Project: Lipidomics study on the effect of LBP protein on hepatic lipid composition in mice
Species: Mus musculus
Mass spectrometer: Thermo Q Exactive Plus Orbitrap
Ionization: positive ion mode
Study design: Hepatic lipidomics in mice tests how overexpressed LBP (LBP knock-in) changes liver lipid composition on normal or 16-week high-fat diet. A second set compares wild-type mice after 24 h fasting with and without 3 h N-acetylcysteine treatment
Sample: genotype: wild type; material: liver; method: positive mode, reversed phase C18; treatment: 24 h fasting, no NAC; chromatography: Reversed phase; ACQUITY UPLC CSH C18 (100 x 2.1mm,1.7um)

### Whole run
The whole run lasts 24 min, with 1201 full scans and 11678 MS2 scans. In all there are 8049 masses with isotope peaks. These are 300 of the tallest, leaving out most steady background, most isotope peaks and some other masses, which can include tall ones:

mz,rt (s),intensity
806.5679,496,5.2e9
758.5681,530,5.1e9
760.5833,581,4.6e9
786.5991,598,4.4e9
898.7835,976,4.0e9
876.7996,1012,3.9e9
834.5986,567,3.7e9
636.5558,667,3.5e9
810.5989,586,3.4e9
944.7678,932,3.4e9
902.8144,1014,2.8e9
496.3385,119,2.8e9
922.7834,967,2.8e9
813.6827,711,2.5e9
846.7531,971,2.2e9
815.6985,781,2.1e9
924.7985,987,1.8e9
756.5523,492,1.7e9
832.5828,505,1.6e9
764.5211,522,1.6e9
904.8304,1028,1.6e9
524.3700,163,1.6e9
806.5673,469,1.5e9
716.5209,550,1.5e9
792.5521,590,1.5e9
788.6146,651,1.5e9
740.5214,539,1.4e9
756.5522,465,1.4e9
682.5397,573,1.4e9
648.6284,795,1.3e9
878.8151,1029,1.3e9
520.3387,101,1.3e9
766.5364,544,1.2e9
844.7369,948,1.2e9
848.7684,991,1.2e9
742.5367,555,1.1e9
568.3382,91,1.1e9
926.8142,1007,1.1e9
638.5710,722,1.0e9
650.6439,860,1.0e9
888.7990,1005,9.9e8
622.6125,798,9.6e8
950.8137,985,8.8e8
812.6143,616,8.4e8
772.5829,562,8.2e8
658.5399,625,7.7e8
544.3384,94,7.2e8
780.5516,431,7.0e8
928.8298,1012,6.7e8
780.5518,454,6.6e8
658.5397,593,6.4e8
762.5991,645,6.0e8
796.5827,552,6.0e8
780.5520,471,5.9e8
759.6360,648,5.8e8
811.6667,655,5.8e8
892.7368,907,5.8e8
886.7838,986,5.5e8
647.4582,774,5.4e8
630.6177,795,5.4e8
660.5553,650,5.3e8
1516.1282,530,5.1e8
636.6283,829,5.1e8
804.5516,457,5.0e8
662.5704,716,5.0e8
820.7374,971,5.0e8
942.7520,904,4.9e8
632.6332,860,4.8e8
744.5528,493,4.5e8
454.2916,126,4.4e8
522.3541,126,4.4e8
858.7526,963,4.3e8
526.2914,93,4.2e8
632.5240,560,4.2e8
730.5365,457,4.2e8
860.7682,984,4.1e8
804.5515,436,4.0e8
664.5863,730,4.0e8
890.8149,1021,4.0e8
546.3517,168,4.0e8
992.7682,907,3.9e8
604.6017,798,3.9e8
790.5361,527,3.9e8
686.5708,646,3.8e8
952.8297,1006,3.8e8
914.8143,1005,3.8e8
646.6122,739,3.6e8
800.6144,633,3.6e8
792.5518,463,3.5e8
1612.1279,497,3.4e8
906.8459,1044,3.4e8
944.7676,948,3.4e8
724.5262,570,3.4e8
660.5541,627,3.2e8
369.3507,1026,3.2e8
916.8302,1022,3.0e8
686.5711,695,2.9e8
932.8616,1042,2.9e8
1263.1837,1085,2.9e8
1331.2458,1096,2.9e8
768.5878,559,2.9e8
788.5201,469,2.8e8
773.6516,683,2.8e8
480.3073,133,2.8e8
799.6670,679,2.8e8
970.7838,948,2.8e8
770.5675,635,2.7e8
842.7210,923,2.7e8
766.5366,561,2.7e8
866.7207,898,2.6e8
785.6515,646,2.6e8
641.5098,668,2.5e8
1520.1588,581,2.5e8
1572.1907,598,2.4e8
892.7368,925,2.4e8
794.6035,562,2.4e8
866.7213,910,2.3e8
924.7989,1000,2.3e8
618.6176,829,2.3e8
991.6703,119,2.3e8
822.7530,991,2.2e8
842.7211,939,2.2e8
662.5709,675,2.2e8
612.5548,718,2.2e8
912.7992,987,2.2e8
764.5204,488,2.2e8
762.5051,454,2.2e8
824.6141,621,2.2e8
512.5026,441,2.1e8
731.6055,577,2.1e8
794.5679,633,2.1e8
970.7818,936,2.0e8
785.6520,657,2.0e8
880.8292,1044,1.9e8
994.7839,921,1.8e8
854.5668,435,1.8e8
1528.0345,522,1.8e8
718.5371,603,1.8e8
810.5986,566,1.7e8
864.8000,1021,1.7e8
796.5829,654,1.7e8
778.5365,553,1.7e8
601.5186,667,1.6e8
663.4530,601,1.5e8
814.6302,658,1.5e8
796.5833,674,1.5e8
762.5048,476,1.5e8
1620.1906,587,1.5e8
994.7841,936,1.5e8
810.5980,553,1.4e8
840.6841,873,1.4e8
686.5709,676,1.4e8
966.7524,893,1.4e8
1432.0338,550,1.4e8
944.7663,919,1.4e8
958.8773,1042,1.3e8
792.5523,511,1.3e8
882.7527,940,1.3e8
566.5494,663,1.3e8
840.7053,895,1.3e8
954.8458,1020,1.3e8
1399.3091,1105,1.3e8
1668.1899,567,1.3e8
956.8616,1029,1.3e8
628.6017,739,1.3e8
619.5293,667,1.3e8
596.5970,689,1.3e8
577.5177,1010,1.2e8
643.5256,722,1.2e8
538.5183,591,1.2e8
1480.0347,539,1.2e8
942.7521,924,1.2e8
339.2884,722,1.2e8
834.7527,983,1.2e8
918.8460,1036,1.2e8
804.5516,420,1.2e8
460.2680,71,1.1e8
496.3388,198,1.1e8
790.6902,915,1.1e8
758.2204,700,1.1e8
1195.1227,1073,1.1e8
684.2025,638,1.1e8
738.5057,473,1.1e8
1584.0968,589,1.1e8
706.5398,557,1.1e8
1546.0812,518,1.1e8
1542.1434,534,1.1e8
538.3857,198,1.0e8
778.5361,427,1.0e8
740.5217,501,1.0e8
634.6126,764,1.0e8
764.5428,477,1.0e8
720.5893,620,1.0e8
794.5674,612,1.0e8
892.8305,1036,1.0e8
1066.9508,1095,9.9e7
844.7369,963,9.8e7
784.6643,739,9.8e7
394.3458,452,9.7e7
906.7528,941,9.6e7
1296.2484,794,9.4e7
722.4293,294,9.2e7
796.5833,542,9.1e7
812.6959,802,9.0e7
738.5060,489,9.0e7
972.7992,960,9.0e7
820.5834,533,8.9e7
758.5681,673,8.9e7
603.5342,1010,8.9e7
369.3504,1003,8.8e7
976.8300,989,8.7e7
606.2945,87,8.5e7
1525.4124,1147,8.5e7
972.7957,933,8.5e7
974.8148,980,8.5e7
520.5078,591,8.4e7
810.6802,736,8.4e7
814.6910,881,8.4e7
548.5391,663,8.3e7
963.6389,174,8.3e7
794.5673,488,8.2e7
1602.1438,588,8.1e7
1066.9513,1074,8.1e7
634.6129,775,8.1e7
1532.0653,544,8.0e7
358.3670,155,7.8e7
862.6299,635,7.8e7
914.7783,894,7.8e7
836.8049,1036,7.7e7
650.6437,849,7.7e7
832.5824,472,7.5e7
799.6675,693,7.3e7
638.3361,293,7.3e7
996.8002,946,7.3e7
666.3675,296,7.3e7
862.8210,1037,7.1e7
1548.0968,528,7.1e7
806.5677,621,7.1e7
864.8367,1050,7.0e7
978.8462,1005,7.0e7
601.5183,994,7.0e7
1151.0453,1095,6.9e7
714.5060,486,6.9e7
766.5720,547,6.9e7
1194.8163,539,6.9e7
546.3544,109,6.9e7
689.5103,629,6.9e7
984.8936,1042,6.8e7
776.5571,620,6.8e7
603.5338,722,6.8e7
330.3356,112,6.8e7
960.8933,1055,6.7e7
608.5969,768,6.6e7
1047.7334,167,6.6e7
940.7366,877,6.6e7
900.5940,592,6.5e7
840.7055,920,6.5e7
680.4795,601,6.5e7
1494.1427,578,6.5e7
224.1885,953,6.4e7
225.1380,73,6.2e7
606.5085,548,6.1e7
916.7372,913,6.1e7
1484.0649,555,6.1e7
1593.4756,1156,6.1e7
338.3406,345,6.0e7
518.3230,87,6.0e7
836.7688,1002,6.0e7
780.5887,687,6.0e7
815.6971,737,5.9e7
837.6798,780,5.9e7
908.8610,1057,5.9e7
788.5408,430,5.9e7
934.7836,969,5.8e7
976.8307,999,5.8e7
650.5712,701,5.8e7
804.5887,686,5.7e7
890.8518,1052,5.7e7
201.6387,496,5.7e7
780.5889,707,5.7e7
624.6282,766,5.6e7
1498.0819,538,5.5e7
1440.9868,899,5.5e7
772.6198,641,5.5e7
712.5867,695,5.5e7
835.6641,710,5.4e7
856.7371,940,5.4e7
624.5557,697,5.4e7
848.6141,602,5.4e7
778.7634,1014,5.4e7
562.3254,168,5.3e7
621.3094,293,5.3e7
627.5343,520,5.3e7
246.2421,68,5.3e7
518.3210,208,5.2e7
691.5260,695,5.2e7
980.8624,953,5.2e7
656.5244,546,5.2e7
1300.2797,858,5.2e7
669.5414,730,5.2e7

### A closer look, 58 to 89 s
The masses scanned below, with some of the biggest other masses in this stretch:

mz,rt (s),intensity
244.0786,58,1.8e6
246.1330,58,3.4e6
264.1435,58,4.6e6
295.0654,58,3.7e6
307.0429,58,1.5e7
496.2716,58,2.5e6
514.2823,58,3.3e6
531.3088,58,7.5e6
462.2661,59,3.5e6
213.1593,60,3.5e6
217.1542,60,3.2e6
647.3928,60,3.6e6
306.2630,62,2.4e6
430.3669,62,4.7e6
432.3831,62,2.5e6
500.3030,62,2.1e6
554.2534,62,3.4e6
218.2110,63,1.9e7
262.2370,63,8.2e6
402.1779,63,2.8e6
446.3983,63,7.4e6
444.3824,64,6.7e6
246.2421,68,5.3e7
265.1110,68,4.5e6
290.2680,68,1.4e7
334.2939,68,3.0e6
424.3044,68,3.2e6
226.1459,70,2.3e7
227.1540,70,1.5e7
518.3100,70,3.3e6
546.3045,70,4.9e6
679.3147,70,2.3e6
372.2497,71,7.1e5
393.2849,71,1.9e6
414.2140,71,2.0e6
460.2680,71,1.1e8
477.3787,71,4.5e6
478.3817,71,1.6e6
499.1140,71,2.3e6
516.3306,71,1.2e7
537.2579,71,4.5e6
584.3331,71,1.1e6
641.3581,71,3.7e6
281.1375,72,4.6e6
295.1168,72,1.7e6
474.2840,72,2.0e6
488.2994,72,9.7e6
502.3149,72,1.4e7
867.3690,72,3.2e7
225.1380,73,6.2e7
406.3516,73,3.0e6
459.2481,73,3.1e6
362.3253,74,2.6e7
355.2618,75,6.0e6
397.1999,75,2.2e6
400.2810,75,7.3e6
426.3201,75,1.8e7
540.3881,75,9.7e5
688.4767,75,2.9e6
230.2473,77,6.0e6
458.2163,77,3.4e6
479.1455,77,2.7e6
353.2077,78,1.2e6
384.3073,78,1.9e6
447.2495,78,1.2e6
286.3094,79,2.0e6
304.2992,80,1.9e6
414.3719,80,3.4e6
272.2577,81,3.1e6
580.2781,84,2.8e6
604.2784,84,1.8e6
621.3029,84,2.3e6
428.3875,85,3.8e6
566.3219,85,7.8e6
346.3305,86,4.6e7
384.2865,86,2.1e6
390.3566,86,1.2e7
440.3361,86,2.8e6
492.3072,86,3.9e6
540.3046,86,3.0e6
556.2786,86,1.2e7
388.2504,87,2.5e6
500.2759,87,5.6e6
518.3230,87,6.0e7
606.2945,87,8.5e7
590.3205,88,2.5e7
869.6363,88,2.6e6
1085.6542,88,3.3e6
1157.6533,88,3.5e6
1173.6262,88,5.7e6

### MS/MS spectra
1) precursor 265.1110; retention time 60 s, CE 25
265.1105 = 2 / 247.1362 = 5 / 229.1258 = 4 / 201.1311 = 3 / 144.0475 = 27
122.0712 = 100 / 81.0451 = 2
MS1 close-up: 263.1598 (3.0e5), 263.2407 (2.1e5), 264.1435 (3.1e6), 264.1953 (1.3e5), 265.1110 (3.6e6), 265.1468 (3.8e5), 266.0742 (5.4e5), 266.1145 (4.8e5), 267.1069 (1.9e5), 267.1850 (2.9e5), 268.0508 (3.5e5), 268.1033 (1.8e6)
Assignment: The ion is C12H17N4OS+. Class: Diazines.
Assigned peaks: 265.1105 precursor; 144.0475 C6H10NOS+; 122.0712 C6H8N3+

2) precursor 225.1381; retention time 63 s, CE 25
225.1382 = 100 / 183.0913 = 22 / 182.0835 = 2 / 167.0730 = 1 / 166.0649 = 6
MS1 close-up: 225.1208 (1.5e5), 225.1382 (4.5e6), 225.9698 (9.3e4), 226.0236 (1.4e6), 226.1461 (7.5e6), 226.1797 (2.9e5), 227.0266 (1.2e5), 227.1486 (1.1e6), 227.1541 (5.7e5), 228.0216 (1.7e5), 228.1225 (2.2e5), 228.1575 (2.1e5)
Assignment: Ion C15H17N2+, likely [M+H]+ of C15H16N2; structure open.
Assigned peaks: 225.1382 precursor; 183.0913 C12H11N2+; 182.0835 C12H10N2+•; 166.0649 C12H8N+

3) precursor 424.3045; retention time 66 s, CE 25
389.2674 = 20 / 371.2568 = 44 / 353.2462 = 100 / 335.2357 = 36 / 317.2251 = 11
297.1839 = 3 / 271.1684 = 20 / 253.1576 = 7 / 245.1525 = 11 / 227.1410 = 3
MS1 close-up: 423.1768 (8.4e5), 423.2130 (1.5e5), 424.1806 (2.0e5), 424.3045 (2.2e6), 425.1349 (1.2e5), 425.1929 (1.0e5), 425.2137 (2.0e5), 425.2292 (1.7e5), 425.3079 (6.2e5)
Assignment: The ion is C24H42NO5+. This scan alone may not settle the call.

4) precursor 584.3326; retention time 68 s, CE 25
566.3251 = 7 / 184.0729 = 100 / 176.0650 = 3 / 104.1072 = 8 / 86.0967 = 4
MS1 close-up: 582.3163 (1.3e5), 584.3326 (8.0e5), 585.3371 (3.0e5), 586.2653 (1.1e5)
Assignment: Tentatively the lipid LPC 22:6;O (C30H50NO8P, [M+H]+).
Assigned peaks: 566.3251 C30H49NO7P+; 184.0729 C5H15NO4P+; 104.1072 C5H14NO+

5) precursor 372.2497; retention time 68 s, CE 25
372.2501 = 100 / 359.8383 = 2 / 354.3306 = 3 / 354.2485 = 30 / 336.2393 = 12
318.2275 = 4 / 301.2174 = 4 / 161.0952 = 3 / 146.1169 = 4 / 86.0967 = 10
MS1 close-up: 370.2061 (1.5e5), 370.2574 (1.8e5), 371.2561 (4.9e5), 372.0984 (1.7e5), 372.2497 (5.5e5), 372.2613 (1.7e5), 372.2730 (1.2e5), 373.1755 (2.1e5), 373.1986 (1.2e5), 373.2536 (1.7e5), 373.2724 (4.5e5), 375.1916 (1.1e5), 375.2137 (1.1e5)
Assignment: Tentative composition C18H39KNO4+. Another ion of the same compound would help confirm this.

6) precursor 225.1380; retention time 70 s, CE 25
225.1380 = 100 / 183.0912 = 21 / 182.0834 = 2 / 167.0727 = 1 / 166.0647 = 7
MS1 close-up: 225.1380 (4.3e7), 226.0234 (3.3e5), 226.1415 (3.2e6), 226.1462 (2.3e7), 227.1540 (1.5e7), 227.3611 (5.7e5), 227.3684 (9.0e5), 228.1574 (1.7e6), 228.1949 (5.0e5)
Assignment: Ion C15H17N2+, likely [M+H]+ of C15H16N2; structure open.
Assigned peaks: 225.1380 precursor; 183.0912 C12H11N2+; 182.0834 C12H10N2+•; 166.0647 C12H8N+

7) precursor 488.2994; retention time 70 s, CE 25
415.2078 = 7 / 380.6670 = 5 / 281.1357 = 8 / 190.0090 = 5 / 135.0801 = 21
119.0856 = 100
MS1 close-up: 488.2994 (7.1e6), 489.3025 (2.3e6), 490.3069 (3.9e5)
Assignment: The ion is C28H42NO6+.
Assigned peaks: 135.0801 C9H11O+; 119.0856 C9H11+

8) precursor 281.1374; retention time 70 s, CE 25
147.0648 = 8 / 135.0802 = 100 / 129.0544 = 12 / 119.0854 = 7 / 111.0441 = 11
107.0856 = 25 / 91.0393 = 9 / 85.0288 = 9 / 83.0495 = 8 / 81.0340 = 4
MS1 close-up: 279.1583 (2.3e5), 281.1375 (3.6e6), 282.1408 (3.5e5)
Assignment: The ion is C15H21O5+.
Assigned peaks: 147.0648 C6H11O4+; 135.0802 C9H11O+; 129.0544 C6H9O3+; 119.0854 C9H11+; 111.0441 C6H7O2+; 107.0856 C8H11+; 91.0393 C3H7O3+; 85.0288 C4H5O2+; 83.0495 C5H7O+
Candidates for C15H22O6 [M+H-H2O]+, with the chance of each: Cc1ccc(C2OC(CO)C(O)C(C(O)CO)O2)cc1C: 0.09; Cc1ccc(C2OCC(O)C(C(O)C(O)CO)O2)c(C)c1: 0.05; none of these: 0.86

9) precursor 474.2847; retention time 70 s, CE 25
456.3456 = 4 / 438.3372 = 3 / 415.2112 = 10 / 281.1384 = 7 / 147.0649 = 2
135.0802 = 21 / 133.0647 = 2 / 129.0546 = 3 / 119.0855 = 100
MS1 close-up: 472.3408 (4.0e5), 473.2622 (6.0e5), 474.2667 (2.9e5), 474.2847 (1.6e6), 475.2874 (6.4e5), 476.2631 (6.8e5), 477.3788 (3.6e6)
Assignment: The ion is C27H40NO6+.
Assigned peaks: 415.2112 C24H31O6+; 281.1384 C15H21O5+; 135.0802 C9H11O+; 119.0855 C9H11+

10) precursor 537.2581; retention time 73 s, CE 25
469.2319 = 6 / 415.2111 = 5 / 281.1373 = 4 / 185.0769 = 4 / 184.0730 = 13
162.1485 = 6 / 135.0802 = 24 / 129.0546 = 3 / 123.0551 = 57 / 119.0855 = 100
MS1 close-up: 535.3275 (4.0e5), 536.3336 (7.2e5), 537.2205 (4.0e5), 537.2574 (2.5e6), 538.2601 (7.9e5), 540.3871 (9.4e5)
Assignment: Candidate ion formulas, none certain: C30H37N2O7+, score 0.57. Assuming C30H37N2O7+: assigned ions: 469.2319 C26H33N2O6+, 415.2111 C24H31O6+, 162.1485 C8H20NO2+, 135.0802 C9H11O+, 123.0551 C6H7N2O+, 119.0855 C9H11+.

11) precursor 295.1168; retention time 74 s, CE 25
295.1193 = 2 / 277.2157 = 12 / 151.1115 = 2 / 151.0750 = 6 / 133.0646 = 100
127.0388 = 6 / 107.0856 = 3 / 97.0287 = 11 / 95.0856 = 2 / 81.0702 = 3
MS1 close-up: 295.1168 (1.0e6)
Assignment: The ion is C15H19O6+.
Assigned peaks: 295.1193 precursor; 151.0750 C9H11O2+; 133.0646 C9H9O+; 127.0388 C6H7O3+; 97.0287 C5H5O2+

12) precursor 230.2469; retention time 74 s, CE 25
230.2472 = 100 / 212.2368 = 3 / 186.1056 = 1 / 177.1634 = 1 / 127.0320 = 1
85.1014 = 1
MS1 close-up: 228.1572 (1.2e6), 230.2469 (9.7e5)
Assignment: The ion is C14H32NO+.
Assigned peaks: 230.2472 precursor; 212.2368 C14H30N+; 85.1014 C6H13+
Candidates for C14H31NO [M+H]+, with the chance of each: 14-aminotetradecan-1-ol, NCCCCCCCCCCCCCCO: 0.12; 1-(dimethylamino)dodecan-2-ol, CCCCCCCCCCC(O)CN(C)C: 0.05; none of these: 0.83

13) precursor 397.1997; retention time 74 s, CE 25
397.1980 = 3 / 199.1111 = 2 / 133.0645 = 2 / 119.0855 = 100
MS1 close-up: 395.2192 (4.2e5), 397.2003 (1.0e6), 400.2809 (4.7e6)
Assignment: The ion is C24H29O5+.
Assigned peaks: 397.1980 precursor; 119.0855 C9H11+
Candidates for C24H30O6 [M+H-H2O]+, with the chance of each: Dimethyldibenzylidene sorbitol, Cc1ccc(C2OC3COC(c4ccc(C)c(C)c4)OC3C(C(O)CO)O2)cc1C: 0.21; Cc1ccc(C)c(C2OC3COC(c4cc(C)ccc4C)OC3C(C(O)CO)O2)c1: 0.07; none of these: 0.72

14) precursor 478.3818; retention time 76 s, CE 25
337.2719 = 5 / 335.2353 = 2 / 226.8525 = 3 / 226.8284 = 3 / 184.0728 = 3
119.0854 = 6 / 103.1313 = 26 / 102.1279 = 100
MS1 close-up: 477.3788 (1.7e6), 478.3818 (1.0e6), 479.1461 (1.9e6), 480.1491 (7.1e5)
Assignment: By mass alone: 119.0854 C9H11+, 102.1279 C6H16N+.

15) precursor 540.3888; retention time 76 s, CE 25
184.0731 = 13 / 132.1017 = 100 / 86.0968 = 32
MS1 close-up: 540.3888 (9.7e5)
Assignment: Tentative composition C28H55NNaO7+. Another ion of the same compound would help confirm this.
Assigned peaks: 132.1017 C6H14NO2+; 86.0968 C5H12N+

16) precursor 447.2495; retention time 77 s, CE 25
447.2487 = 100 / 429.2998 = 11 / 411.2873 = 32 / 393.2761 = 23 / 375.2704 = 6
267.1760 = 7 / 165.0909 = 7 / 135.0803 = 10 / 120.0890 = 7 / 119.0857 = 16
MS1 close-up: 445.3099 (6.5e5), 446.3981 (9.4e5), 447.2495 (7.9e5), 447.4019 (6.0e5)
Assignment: The ion is C24H40KO5+. Another ion of the same compound would help confirm this.

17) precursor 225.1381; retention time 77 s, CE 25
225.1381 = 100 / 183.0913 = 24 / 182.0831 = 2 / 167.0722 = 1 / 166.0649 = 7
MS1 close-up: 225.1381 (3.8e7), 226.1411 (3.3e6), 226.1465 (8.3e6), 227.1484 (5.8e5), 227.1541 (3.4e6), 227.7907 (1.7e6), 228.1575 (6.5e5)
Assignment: Ion C15H17N2+, likely [M+H]+ of C15H16N2; structure open.
Assigned peaks: 225.1381 precursor; 183.0913 C12H11N2+; 166.0649 C12H8N+

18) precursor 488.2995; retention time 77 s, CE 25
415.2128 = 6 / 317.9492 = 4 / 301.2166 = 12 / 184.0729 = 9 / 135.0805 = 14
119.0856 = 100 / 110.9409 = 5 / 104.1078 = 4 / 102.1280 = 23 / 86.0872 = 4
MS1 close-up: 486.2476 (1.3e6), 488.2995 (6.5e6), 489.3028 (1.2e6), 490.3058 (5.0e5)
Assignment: The ion is C28H42NO6+.
Assigned peaks: 415.2128 C24H31O6+; 301.2166 C20H29O2+; 135.0805 C9H11O+; 119.0856 C9H11+; 104.1078 C5H14NO+; 102.1280 C6H16N+

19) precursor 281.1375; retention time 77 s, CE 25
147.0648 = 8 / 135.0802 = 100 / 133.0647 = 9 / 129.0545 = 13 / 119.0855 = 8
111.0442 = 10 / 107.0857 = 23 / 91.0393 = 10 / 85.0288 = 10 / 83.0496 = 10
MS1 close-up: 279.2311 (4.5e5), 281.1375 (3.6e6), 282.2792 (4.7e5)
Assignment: The ion is C15H21O5+.
Assigned peaks: 147.0648 C6H11O4+; 135.0802 C9H11O+; 133.0647 C9H9O+; 129.0545 C6H9O3+; 119.0855 C9H11+; 111.0442 C6H7O2+; 107.0857 C8H11+; 91.0393 C3H7O3+; 85.0288 C4H5O2+; 83.0496 C5H7O+
Candidates for C15H22O6 [M+H-H2O]+, with the chance of each: Cc1ccc(C2OC(CO)C(O)C(C(O)CO)O2)cc1C: 0.09; Cc1ccc(C2OCC(O)C(C(O)C(O)CO)O2)c(C)c1: 0.05; none of these: 0.86

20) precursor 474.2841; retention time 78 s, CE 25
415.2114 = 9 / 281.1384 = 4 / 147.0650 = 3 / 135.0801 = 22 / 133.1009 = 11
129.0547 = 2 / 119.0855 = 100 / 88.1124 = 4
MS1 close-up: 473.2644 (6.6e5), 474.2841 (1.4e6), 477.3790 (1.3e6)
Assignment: The ion is C27H40NO6+.
Assigned peaks: 415.2114 C24H31O6+; 135.0801 C9H11O+; 133.1009 C10H13+; 119.0855 C9H11+; 88.1124 C5H14N+

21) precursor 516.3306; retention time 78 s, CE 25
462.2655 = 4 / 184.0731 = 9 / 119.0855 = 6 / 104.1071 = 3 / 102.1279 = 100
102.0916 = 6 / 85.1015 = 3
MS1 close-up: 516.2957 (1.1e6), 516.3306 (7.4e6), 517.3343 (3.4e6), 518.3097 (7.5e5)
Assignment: Candidate ion formulas, none certain: C30H46NO6+, score 0.89. Assuming C30H46NO6+: assigned product ions: 119.0855 C9H11+, 102.1279 C6H16N+, 102.0916 C5H12NO+.

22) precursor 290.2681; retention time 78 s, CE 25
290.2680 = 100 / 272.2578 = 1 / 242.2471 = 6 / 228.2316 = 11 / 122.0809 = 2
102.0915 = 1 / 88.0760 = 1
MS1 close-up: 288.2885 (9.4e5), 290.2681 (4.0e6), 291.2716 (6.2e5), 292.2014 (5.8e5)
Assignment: Ion C16H36NO3+, likely [M+H]+ of C16H35NO3; structure open.
Assigned peaks: 290.2680 precursor; 272.2578 C16H34NO2+; 228.2316 C14H30NO+; 122.0809 C4H12NO3+; 102.0915 C5H12NO+; 88.0760 C4H10NO+
Candidates for C16H35NO3 [M+H]+, with the chance of each: N,N-bis(2-hydroxyethyl)dodecan-1-amine oxide, CCCCCCCCCCCC[N+]([O-])(CCO)CCO: 0.23; 2-[decyl-[2-(2-hydroxyethoxy)ethyl]amino]ethanol, CCCCCCCCCCN(CCO)CCOCCO: 0.21; 1-[bis(2-hydroxyethyl)amino]dodecan-2-ol, CCCCCCCCCCC(O)CN(CCO)CCO: 0.05; none of these: 0.51

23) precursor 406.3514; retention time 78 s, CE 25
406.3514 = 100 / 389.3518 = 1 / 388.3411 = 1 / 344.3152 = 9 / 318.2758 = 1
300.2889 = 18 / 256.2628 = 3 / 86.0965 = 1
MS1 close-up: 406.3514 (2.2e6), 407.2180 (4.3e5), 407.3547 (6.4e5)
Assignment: Tentative composition C22H48NO5+.
Assigned peaks: 406.3514 precursor; 344.3152 C20H42NO3+; 300.2889 C18H38NO2+; 256.2628 C16H34NO+
Candidates for C22H47NO5 [M+H]+, with the chance of each: CCCCCCCCCCCCN(CCOCCO)CCOCCOCCO: 0.44; none of these: 0.56

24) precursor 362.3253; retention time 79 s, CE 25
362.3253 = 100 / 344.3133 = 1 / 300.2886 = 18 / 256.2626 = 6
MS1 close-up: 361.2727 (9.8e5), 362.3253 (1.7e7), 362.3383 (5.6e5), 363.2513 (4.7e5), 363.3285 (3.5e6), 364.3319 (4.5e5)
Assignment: Tentative composition C20H44NO4+. This scan alone may not settle the call.

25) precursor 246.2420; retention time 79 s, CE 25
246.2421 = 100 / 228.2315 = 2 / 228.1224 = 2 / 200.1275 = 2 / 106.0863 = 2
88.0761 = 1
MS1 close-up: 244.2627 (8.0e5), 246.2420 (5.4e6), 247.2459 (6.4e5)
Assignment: Tentative composition C14H32NO2+.
Assigned peaks: 246.2421 precursor; 228.2315 C14H30NO+

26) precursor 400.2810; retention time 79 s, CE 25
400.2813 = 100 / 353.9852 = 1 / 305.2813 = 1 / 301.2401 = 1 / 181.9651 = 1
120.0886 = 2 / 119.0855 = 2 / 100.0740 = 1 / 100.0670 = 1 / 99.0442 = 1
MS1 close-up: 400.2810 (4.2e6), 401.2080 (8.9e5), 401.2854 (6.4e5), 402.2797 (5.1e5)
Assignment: Tentative composition C20H43KNO4+. Another ion of the same compound would help confirm this.

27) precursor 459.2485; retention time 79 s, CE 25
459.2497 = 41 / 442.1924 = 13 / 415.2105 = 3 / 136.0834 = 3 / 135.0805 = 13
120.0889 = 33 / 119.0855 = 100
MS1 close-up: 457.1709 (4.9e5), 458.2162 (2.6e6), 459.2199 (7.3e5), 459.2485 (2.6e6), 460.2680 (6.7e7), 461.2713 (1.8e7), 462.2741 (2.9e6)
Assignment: By mass alone: 135.0805 C9H11O+, 119.0855 C9H11+. Candidate ion formulas, none certain: C25H35N2O6+, score 0.39.

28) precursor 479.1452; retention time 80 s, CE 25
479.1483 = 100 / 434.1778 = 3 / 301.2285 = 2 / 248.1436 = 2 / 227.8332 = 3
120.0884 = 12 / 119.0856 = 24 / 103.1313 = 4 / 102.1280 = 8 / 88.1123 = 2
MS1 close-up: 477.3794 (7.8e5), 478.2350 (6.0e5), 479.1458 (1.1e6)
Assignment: Tentative composition C25H28KO7+. Another ion of the same compound would help confirm this.

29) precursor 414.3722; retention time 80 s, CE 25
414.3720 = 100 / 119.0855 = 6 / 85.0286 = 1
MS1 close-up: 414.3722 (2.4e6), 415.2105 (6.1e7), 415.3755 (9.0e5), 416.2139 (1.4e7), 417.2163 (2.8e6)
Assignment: Tentative composition C28H48NO+.
Assigned peaks: 414.3720 precursor; 119.0855 C9H11+

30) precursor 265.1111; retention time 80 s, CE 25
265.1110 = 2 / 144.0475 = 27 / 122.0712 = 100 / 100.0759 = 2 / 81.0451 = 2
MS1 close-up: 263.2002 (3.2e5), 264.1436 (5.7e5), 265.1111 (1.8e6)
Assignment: The ion is C12H17N4OS+. Class: Diazines.
Assigned peaks: 265.1110 precursor; 144.0475 C6H10NOS+; 122.0712 C6H8N3+

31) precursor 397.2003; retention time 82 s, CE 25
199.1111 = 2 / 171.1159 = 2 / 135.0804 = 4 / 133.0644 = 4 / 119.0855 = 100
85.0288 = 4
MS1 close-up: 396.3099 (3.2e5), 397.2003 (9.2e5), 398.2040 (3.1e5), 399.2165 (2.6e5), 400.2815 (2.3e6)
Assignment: The ion is C24H29O5+.
Assigned peaks: 119.0855 C9H11+; 85.0288 C4H5O2+
Candidates for C24H30O6 [M+H-H2O]+, with the chance of each: Dimethyldibenzylidene sorbitol, Cc1ccc(C2OC3COC(c4ccc(C)c(C)c4)OC3C(C(O)CO)O2)cc1C: 0.21; Cc1ccc(C)c(C2OC3COC(c4cc(C)ccc4C)OC3C(C(O)CO)O2)c1: 0.07; none of these: 0.72

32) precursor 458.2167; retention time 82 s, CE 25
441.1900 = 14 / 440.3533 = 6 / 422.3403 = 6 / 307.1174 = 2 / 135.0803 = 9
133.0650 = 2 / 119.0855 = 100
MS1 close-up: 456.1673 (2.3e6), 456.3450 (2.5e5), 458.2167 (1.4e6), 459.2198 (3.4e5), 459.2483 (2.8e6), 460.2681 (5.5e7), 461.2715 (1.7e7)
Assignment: Tentative composition C25H32NO7+.
Assigned peaks: 441.1900 C25H29O7+; 135.0803 C9H11O+; 119.0855 C9H11+

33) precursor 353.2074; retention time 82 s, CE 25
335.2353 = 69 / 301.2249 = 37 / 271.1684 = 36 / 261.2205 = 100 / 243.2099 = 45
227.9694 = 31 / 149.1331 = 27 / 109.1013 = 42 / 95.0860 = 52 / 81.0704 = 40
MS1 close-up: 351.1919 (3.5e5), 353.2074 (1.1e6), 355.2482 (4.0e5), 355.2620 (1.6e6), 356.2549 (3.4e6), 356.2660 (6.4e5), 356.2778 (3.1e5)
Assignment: By mass alone: 149.1331 C11H17+, 109.1013 C8H13+, 95.0860 C7H11+, 81.0704 C6H9+.

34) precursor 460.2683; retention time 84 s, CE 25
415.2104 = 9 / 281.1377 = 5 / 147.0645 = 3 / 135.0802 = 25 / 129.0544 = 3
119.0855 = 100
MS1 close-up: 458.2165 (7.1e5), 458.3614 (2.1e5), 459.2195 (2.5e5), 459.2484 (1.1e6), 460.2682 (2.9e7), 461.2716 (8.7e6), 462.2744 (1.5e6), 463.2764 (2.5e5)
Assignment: Candidate ion formulas, none certain: C26H38NO6+, score 0.89. Assuming C26H38NO6+: assigned product ions: 415.2104 C24H31O6+, 281.1377 C15H21O5+, 135.0802 C9H11O+, 119.0855 C9H11+.

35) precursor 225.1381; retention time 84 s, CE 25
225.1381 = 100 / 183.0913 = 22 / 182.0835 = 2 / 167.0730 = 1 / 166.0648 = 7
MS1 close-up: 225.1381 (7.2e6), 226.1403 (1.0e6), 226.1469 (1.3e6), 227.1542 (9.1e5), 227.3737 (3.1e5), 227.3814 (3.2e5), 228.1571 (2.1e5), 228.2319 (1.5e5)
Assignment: Ion C15H17N2+, likely [M+H]+ of C15H16N2; structure open.
Assigned peaks: 225.1381 precursor; 183.0913 C12H11N2+; 166.0648 C12H8N+

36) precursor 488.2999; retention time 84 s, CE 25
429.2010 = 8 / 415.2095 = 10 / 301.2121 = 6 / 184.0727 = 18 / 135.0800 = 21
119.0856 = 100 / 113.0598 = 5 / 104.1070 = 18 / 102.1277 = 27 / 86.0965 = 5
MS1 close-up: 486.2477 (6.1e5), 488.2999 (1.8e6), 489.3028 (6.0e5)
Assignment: The ion is C28H42NO6+.
Assigned peaks: 135.0800 C9H11O+; 119.0856 C9H11+; 113.0598 C6H9O2+; 104.1070 C5H14NO+; 102.1277 C6H16N+; 86.0965 C5H12N+

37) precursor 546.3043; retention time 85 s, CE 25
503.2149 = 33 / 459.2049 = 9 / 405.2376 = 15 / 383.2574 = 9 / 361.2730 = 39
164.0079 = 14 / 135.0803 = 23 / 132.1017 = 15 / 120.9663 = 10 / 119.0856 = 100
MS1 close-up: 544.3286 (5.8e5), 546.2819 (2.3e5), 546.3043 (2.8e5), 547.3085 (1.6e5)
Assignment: By mass alone: 119.0856 C9H11+.

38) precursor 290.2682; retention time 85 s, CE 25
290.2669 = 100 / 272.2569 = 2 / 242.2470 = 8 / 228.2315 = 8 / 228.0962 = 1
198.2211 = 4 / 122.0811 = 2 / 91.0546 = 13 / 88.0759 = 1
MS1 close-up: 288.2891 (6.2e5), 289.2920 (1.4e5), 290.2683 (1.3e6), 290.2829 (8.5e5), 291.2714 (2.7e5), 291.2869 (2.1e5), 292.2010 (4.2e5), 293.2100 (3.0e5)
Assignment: By mass alone: 122.0811 C4H12NO3+, 88.0759 C4H10NO+.

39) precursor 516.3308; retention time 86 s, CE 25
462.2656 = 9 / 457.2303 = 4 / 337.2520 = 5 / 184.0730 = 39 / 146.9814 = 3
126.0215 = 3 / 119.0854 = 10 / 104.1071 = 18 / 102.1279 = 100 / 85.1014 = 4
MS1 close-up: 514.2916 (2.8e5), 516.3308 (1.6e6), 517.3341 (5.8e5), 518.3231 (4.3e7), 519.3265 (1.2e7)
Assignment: Candidate ion formulas, none certain: C30H46NO6+, score 0.80. Assuming C30H46NO6+: assigned ions: 337.2520 C24H33O+, 119.0854 C9H11+, 104.1071 C5H14NO+, 102.1279 C6H16N+.

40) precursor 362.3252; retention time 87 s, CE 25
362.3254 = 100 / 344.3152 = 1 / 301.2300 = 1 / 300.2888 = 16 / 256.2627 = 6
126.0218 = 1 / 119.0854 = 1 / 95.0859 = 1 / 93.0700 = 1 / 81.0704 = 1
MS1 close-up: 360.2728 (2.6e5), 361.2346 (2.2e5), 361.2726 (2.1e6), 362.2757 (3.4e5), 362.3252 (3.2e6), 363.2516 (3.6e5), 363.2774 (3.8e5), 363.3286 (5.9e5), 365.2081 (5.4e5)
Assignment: Elutes with scan 26, and the two masses fit one molecule, C20H43NO4, as [M+K]+ there and [M+H]+ here. So this ion is probably C20H44NO4+.
Assigned peaks: 362.3254 precursor; 344.3152 C20H42NO3+; 300.2888 C18H38NO2+
Candidates for C20H43NO4 [M+H]+, with the chance of each: CCCCCCCCCCCCN(CCOCCO)CCOCCO: 0.36; none of these: 0.64

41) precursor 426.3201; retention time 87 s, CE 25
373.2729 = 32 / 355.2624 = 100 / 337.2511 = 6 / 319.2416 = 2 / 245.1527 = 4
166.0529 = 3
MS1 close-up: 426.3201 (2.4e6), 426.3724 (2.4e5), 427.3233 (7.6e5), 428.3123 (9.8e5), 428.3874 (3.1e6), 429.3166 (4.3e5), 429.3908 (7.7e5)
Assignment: Tentatively cholic acid, CC(CCC(=O)O)C1CCC2C3C(O)CC4CC(O)CCC4(C)C3CC(O)C12C (C24H40O5, [M+NH4]+). Class: Steroids and steroid derivatives.
Assigned peaks: 373.2729 C24H37O3+; 355.2624 C24H35O2+
Candidates for C24H40O5 [M+NH4]+, with the chance of each: cholic acid, CC(CCC(=O)O)C1CCC2C3C(O)CC4CC(O)CCC4(C)C3CC(O)C12C: 0.64; avicholic acid, CC(CCC(=O)O)C1C(O)CC2C3C(O)CC4CC(O)CCC4(C)C3CCC21C: 0.04; none of these: 0.32

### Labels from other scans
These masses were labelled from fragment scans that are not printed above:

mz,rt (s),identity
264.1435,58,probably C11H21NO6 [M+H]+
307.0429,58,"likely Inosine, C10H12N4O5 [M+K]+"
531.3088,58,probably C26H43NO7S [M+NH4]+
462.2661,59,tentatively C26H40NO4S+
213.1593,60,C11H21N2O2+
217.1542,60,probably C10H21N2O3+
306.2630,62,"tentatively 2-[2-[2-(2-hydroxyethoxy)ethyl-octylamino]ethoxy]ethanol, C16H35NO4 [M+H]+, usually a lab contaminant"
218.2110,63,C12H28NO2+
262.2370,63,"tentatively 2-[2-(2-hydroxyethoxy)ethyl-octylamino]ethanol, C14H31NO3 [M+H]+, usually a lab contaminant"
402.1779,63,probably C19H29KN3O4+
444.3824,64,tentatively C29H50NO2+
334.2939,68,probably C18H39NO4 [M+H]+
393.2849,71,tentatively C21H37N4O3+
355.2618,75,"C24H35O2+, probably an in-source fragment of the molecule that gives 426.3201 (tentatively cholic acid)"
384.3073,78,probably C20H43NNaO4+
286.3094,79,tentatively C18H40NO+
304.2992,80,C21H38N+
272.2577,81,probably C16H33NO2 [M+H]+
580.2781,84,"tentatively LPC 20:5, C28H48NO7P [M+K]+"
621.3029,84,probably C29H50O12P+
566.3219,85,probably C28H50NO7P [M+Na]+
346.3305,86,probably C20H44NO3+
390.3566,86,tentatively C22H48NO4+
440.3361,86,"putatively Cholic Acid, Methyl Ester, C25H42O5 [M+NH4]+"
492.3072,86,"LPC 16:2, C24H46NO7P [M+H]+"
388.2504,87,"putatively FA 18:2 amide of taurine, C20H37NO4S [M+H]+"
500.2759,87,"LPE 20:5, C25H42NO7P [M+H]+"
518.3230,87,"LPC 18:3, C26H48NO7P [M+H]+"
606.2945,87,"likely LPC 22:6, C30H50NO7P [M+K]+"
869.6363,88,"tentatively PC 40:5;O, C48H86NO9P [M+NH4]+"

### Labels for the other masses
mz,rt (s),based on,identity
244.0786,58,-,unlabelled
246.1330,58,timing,probably [M+H-H2O]+ of the molecule that gives 264.1435 (C11H21NO6)
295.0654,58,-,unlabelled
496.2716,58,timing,probably [M+H-H2O]+ of the molecule that gives 531.3088 (C26H43NO7S)
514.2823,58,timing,probably [M+H]+ of the molecule that gives 531.3088 (C26H43NO7S)
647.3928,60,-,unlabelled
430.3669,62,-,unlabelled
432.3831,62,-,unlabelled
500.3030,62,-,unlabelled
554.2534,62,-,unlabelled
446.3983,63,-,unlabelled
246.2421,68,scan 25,tentatively C14H32NO2+
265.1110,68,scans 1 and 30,C12H17N4OS+
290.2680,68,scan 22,probably C16H35NO3 [M+H]+
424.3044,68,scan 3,probably C24H42NO5+
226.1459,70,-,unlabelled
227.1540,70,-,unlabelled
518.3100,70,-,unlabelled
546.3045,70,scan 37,unlabelled
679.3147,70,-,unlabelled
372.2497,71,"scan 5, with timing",probably [M+K]+ of the molecule that gives 334.2939 (C18H39NO4)
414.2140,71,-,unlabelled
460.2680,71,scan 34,unlabelled
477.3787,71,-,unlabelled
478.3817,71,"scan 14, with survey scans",probably an isotope peak of 477.3787
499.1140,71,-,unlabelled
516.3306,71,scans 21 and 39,unlabelled
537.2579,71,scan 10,unlabelled
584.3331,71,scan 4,"tentatively LPC 22:6;O, C30H50NO8P [M+H]+"
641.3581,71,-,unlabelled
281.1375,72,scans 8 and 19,C15H21O5+
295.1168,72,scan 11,C15H19O6+
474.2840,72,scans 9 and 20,C27H40NO6+
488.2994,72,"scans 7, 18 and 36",C28H42NO6+
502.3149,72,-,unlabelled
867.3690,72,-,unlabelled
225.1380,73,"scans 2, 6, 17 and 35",probably C15H16N2 [M+H]+
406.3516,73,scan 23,tentatively C22H48NO5+
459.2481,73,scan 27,unlabelled
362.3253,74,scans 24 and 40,probably C20H43NO4 [M+H]+
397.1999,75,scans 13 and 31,C24H29O5+
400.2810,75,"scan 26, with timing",probably [M+K]+ of the molecule that gives 362.3253 (C20H43NO4)
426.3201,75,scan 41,"tentatively cholic acid, C24H40O5 [M+NH4]+"
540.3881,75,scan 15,tentatively C28H55NNaO7+
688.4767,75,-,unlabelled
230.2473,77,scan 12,C14H32NO+
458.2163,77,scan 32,tentatively C25H32NO7+
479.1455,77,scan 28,tentatively C25H28KO7+
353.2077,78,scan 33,unlabelled
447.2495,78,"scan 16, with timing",probably [M+K]+ of the molecule that gives 426.3201 (tentatively cholic acid)
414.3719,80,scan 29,tentatively C28H48NO+
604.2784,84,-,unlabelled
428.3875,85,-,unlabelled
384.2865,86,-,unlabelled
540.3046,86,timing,probably [M+Na]+ of the molecule that gives 518.3230 (LPC 18:3)
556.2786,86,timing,probably [M+K]+ of the molecule that gives 518.3230 (LPC 18:3)
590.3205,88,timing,probably [M+Na]+ of the molecule that gives 606.2945 (likely LPC 22:6)
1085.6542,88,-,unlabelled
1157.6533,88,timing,probably [2M+Na]+ of the molecule that gives 606.2945 (likely LPC 22:6)
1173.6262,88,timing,probably [2M+K]+ of the molecule that gives 606.2945 (likely LPC 22:6)

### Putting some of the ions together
- At 58 s, 3 masses probably come from one molecule, C26H43NO7S: 531.3088 [M+NH4]+, 514.2823 [M+H]+ and 496.2716 [M+H-H2O]+.
- At 58 s, 2 masses probably come from one molecule, C11H21NO6: 264.1435 [M+H]+ and 246.1330 [M+H-H2O]+.
- At 68 s, 2 masses probably come from one molecule, C18H39NO4: 334.2939 [M+H]+ and 372.2497 [M+K]+.
- At 74 s, 2 masses probably come from one molecule, C20H43NO4: 362.3253 [M+H]+ and 400.2810 [M+K]+.
- At 75 s, 3 masses probably come from one molecule, tentatively cholic acid (C24H40O5): 426.3201 [M+NH4]+, 447.2495 [M+K]+ and 355.2618 fragment.
- At 87 s, 4 masses probably come from one molecule, likely LPC 22:6 (C30H50NO7P): 606.2945 [M+K]+, 590.3205 [M+Na]+, 1157.6533 [2M+Na]+ and 1173.6262 [2M+K]+.
- At 87 s, 3 masses probably come from one molecule, LPC 18:3 (C26H48NO7P): 518.3230 [M+H]+, 540.3046 [M+Na]+ and 556.2786 [M+K]+.